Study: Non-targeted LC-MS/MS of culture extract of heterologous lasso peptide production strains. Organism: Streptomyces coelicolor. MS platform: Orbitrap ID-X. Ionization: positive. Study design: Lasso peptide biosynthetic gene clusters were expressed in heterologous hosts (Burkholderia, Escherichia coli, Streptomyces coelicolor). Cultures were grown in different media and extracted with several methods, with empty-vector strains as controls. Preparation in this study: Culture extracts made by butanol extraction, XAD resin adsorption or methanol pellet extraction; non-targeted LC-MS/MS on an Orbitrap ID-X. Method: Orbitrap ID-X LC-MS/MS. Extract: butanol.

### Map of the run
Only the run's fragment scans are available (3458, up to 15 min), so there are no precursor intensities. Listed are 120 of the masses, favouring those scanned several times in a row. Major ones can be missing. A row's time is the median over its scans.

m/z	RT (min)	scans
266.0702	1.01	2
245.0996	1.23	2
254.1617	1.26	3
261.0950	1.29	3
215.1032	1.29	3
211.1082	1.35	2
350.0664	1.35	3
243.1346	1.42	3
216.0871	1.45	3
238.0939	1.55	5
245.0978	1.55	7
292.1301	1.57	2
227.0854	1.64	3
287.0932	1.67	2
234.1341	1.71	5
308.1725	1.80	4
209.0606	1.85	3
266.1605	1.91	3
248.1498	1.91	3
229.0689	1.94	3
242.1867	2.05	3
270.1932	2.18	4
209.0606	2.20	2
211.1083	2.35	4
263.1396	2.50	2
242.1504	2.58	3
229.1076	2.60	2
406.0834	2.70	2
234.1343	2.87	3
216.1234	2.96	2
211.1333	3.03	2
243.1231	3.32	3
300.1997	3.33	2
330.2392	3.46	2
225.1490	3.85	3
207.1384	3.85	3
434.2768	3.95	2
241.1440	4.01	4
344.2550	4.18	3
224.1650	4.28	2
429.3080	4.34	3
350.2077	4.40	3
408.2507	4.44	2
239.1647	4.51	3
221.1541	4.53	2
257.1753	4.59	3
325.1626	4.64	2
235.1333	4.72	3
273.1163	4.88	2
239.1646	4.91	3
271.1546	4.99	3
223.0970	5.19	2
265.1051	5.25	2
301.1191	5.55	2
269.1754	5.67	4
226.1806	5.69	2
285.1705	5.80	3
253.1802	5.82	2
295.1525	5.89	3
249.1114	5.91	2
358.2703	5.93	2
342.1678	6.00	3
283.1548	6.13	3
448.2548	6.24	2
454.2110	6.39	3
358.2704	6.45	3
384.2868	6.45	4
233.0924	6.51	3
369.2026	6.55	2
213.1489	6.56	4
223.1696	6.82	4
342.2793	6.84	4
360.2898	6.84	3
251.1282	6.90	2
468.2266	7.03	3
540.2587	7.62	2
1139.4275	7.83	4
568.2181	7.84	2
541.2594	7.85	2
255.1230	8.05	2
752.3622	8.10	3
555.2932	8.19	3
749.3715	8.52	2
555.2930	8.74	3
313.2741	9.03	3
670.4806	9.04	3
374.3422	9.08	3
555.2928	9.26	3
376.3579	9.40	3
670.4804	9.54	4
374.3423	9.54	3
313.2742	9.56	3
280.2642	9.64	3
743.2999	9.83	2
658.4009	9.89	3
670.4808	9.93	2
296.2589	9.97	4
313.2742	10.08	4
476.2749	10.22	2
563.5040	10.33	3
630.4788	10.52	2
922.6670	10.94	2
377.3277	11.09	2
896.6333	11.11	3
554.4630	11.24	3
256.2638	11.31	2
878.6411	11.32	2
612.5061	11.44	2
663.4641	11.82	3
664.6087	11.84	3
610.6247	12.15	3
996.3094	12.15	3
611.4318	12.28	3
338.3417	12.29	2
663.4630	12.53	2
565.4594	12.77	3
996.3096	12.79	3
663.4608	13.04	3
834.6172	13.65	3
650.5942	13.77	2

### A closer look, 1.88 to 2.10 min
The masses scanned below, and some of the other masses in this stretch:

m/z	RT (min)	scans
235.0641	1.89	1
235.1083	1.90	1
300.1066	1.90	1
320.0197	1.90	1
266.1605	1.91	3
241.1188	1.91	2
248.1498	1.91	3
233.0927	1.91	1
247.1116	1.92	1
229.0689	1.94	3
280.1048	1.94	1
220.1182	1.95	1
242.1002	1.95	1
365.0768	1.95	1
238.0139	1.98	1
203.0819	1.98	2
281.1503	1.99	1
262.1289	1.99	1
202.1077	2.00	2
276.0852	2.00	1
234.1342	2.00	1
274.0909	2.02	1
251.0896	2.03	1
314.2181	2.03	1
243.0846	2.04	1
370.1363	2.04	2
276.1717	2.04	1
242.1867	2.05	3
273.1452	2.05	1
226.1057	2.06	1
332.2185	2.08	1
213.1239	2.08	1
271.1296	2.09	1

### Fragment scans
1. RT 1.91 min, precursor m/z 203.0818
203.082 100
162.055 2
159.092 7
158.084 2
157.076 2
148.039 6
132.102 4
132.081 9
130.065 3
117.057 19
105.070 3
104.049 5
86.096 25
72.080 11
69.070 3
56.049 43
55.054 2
Likely formula C11H10N2O2 ([M+H]+, ion C11H11N2O2+).
Ranked candidates for C11H10N2O2 [M+H]+: 19% 4-(5-methylimidazol-1-yl)benzoic acid, Cc1cncn1-c1ccc(C(=O)O)cc1 | 4% 4-(4-methylimidazol-1-yl)benzoic acid, Cc1cn(-c2ccc(C(=O)O)cc2)cn1 | 77% other
Assigned peaks: 55.054 C4H7+ | 56.049 C3H6N+ | 104.049 C7H6N+ (loss of C4H5NO2) | 105.070 C8H9+ (loss of C3H2N2O2) | 117.057 C8H7N+• | 130.065 C9H8N+ (loss of C2H3NO2) | 132.081 C9H10N+ (loss of C2HNO2) | 148.039 C8H6NO2+ (loss of C3H5N) | 157.076 C10H9N2+ (loss of CH2O2) | 159.092 C10H11N2+ (loss of CO2) | 162.055 C9H8NO2+ (loss of C2H3N) | 203.082 C11H11N2O2+ precursor

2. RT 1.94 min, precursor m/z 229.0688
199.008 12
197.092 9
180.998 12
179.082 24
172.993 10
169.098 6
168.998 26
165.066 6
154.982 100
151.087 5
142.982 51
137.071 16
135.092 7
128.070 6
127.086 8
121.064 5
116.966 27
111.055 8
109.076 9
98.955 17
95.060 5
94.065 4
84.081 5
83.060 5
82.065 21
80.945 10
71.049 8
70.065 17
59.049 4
Small ions: 137.071 C7H9N2O+, 111.055 C5H7N2O+, 109.076 C6H9N2+, 82.065 C5H8N+, 71.049 C4H7O+, 70.065 C4H8N+.

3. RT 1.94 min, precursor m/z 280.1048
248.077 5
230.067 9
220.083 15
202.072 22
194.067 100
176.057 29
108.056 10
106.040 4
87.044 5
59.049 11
Likely formula C11H13N5O4 ([M+H]+, ion C11H14N5O4+).
Assigned peaks: 59.049 C3H7O+ | 87.044 C4H7O2+ | 106.040 C5H4N3+ | 108.056 C5H6N3+ | 176.057 C7H6N5O+ | 194.067 C7H8N5O2+ (loss of C4H6O2) | 202.072 C9H8N5O+ (loss of C2H6O3) | 220.083 C9H10N5O2+ (loss of C2H4O2) | 230.067 C10H8N5O2+ | 248.077 C10H10N5O3+ (loss of CH4O)

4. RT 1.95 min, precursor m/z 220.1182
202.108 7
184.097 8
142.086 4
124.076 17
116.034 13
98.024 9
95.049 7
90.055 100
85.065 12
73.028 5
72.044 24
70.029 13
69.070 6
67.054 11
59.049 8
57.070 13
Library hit: pantothenic acid; C9H17NO5; [M+H]+; C(O)C(C)(C)C(O)C(=O)NCCC(=O)O. Class: Organic oxygen compounds / Organooxygen compounds.
Assigned peaks: 57.070 C4H9+ | 59.049 C3H7O+ | 67.054 C5H7+ | 69.070 C5H9+ | 70.029 C3H4NO+ | 72.044 C3H6NO+ | 73.028 C3H5O2+ | 85.065 C5H9O+ | 90.055 C3H8NO2+ | 95.049 C6H7O+ | 98.024 C4H4NO2+ | 116.034 C4H6NO3+ (*C(=O)NCCC(=O)O) | 124.076 C7H10NO+ | 142.086 C7H12NO2+ (loss of C2H6O3) | 184.097 C9H14NO3+ (loss of 2 H2O) | 202.108 C9H16NO4+ (loss of H2O)

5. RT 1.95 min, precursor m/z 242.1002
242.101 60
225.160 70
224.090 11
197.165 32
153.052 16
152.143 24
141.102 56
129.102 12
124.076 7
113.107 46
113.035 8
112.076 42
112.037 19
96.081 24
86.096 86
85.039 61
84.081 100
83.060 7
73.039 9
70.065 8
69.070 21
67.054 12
Comes out with scan 4, and the two masses fit one molecule, C9H17NO5, as [M+H]+ there and [M+Na]+ here. That would make the ion C9H17NNaO5+.
Assigned peaks: 67.054 C5H7+ | 69.070 C5H9+ | 70.065 C4H8N+ | 84.081 C5H10N+ | 86.096 C5H12N+ | 96.081 C6H10N+ | 112.037 C3H7NNaO2+ | 112.076 C6H10NO+ | 124.076 C7H10NO+ | 153.052 C6H10NaO3+ (loss of C3H7NO2) | 224.090 C9H15NNaO4+ (loss of H2O) | 242.101 C9H17NNaO5+ precursor

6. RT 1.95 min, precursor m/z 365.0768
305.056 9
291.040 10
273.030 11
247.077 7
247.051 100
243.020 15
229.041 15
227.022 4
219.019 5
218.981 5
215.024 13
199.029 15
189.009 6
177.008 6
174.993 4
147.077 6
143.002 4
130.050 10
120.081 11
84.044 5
Small ions: 147.077 C5H11N2O3+, 130.050 C5H8NO3+, 120.081 C8H10N+, 84.044 C4H6NO+. Candidate ion formulas, none certain: C11H17N4O8S+ 0.08.

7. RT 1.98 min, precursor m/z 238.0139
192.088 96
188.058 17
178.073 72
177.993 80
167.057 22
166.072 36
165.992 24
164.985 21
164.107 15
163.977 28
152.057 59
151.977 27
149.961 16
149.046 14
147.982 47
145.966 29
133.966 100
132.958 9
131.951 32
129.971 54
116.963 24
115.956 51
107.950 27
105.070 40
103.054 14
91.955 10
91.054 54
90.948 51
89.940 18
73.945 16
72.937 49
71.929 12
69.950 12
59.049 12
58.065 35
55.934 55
Neutral losses: C2H4O2 to 177.993, C6H10O4 to 91.955. Small ions: 149.046 C6H5N4O+, 59.049 C3H7O+, 58.065 C3H8N+.

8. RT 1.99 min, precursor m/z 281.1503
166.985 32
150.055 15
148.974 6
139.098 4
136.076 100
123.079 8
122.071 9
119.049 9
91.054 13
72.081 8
[M+H]+ of C14H20N2O4: Tyrosyl-Valine, CC(C)C(NC(=O)C(N)Cc1ccc(O)cc1)C(=O)O, or an isomer much like it. Likely class: Carboxylic acids and derivatives.
Assigned peaks: 72.081 C4H10N+ | 91.054 C7H7+ | 119.049 C8H7O+ | 136.076 C8H10NO+ | 150.055 C8H8NO2+

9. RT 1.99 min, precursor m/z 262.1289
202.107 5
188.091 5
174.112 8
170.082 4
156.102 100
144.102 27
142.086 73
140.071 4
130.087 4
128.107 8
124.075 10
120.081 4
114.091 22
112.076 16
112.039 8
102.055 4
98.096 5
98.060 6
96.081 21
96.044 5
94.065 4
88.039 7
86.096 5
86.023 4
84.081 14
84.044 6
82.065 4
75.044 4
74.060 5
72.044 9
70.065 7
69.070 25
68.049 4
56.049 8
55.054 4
Likely formula C11H19NO6 ([M+H]+, ion C11H20NO6+).
Assigned peaks: 55.054 C4H7+ | 56.049 C3H6N+ | 68.049 C4H6N+ | 69.070 C5H9+ | 70.065 C4H8N+ | 72.044 C3H6NO+ | 74.060 C3H8NO+ | 75.044 C3H7O2+ | 82.065 C5H8N+ | 84.044 C4H6NO+ | 84.081 C5H10N+ | 86.023 C3H4NO2+ | 86.096 C5H12N+ | 88.039 C3H6NO2+ | 94.065 C6H8N+ | 96.044 C5H6NO+ | 96.081 C6H10N+ | 98.060 C5H8NO+ | 98.096 C6H12N+ | 102.055 C4H8NO2+ | 112.039 C5H6NO2+ | 112.076 C6H10NO+ | 114.091 C6H12NO+ | 120.081 C8H10N+ | 124.075 C7H10NO+ | 128.107 C7H14NO+ | 130.087 C6H12NO2+ | 140.071 C7H10NO2+ | 142.086 C7H12NO2+ | 144.102 C7H14NO2+ | 156.102 C8H14NO2+ | 170.082 C8H12NO3+ (loss of C3H8O3) | 174.112 C8H16NO3+ (loss of C3H4O3) | 188.091 C8H14NO4+ (loss of C3H6O2) | 202.107 C9H16NO4+ (loss of C2H4O2)

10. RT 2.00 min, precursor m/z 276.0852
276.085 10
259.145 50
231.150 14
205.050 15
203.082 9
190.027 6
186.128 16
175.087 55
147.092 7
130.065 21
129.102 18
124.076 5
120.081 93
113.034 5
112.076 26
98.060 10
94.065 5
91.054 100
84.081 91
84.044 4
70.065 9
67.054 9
Small ions: 130.065 C9H8N+, 129.102 C6H13N2O+, 120.081 C8H10N+, 113.034 C4H5N2O2+, 112.076 C6H10NO+, 98.060 C5H8NO+, 94.065 C6H8N+, 91.054 C7H7+, 84.081 C5H10N+, 70.065 C4H8N+, 67.054 C5H7+.

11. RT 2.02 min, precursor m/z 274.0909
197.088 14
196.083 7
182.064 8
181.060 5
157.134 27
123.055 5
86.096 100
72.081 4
Ion formula probably C10H13N5NaO3+. This ion alone may not settle the call.

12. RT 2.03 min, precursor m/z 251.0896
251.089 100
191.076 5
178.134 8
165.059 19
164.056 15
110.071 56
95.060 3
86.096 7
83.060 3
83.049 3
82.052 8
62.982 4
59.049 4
Neutral losses: C2H8NO4P to 110.071. Small ions: 110.071 C5H8N3+, 95.060 C5H7N2+, 86.096 C5H12N+, 59.049 C3H7O+.

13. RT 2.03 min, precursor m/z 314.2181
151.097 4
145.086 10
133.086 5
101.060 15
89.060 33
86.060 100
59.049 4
Ion formula probably C13H32NO7+. The call may need more than this one scan.
Assigned peaks: 59.049 C3H7O+ | 89.060 C4H9O2+ | 101.060 C5H9O2+ | 133.086 C6H13O3+ | 145.086 C7H13O3+ | 151.097 C6H15O4+

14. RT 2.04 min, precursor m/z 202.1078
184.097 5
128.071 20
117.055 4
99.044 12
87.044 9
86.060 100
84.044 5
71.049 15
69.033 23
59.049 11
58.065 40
Elutes with scan 4, and together they fit one molecule, C9H17NO5, as [M+H]+ there and [M+H-H2O]+ here. So this ion is probably C9H16NO4+.
Assigned peaks: 58.065 C3H8N+ | 59.049 C3H7O+ | 69.033 C4H5O+ | 71.049 C4H7O+ | 84.044 C4H6NO+ | 86.060 C4H8NO+ | 87.044 C4H7O2+ | 99.044 C5H7O2+ | 117.055 C5H9O3+ (loss of C4H7NO) | 128.071 C6H10NO2+ (loss of C3H6O2) | 184.097 C9H14NO3+ (loss of H2O)

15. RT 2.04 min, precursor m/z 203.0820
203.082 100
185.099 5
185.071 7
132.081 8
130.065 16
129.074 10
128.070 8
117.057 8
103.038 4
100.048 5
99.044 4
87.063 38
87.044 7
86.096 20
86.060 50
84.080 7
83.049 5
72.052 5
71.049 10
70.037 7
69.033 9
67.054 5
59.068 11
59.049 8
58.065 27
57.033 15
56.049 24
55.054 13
Likely formula C11H10N2O2 ([M+H]+, ion C11H11N2O2+).

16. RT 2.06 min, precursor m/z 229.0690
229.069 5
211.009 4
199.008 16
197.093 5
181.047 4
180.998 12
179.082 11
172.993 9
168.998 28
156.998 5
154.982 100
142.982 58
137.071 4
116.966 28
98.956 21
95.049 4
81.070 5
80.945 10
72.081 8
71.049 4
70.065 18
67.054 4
Small ions: 70.065 C4H8N+.

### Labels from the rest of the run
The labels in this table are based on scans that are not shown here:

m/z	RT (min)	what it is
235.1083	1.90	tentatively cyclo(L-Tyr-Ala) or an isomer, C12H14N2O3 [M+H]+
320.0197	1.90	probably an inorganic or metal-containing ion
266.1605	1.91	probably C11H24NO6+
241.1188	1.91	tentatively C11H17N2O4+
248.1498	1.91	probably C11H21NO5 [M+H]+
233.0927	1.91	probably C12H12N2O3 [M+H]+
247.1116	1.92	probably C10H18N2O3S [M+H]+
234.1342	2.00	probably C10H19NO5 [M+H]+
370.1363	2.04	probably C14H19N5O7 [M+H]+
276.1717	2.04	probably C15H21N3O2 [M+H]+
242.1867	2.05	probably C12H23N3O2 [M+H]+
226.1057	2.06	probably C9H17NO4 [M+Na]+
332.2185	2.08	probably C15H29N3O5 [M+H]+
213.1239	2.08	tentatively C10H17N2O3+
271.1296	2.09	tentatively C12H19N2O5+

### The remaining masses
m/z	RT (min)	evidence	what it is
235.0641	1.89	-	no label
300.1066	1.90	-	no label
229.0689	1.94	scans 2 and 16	no label
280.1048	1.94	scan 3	probably C11H13N5O4 [M+H]+
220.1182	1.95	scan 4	putatively pantothenic acid, C9H17NO5 [M+H]+
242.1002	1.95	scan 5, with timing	probably [M+Na]+ of the molecule that gives 220.1182 (putatively pantothenic acid)
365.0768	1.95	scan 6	no label
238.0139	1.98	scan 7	no label
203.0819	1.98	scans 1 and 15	probably C11H10N2O2 [M+H]+
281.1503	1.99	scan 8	Tyrosyl-Valine or an isomer, C14H20N2O4 [M+H]+
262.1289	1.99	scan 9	probably C11H19NO6 [M+H]+
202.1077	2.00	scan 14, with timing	probably [M+H-H2O]+ of the molecule that gives 220.1182 (putatively pantothenic acid)
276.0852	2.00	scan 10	no label
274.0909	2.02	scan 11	tentatively C10H13N5NaO3+
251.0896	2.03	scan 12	no label
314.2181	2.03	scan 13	tentatively C13H32NO7+
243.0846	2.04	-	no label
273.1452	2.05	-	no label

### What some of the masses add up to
- At 1.95 min, 3 masses probably come from one molecule, putatively pantothenic acid (C9H17NO5): 220.1182 [M+H]+, 242.1002 [M+Na]+ and 202.1077 [M+H-H2O]+.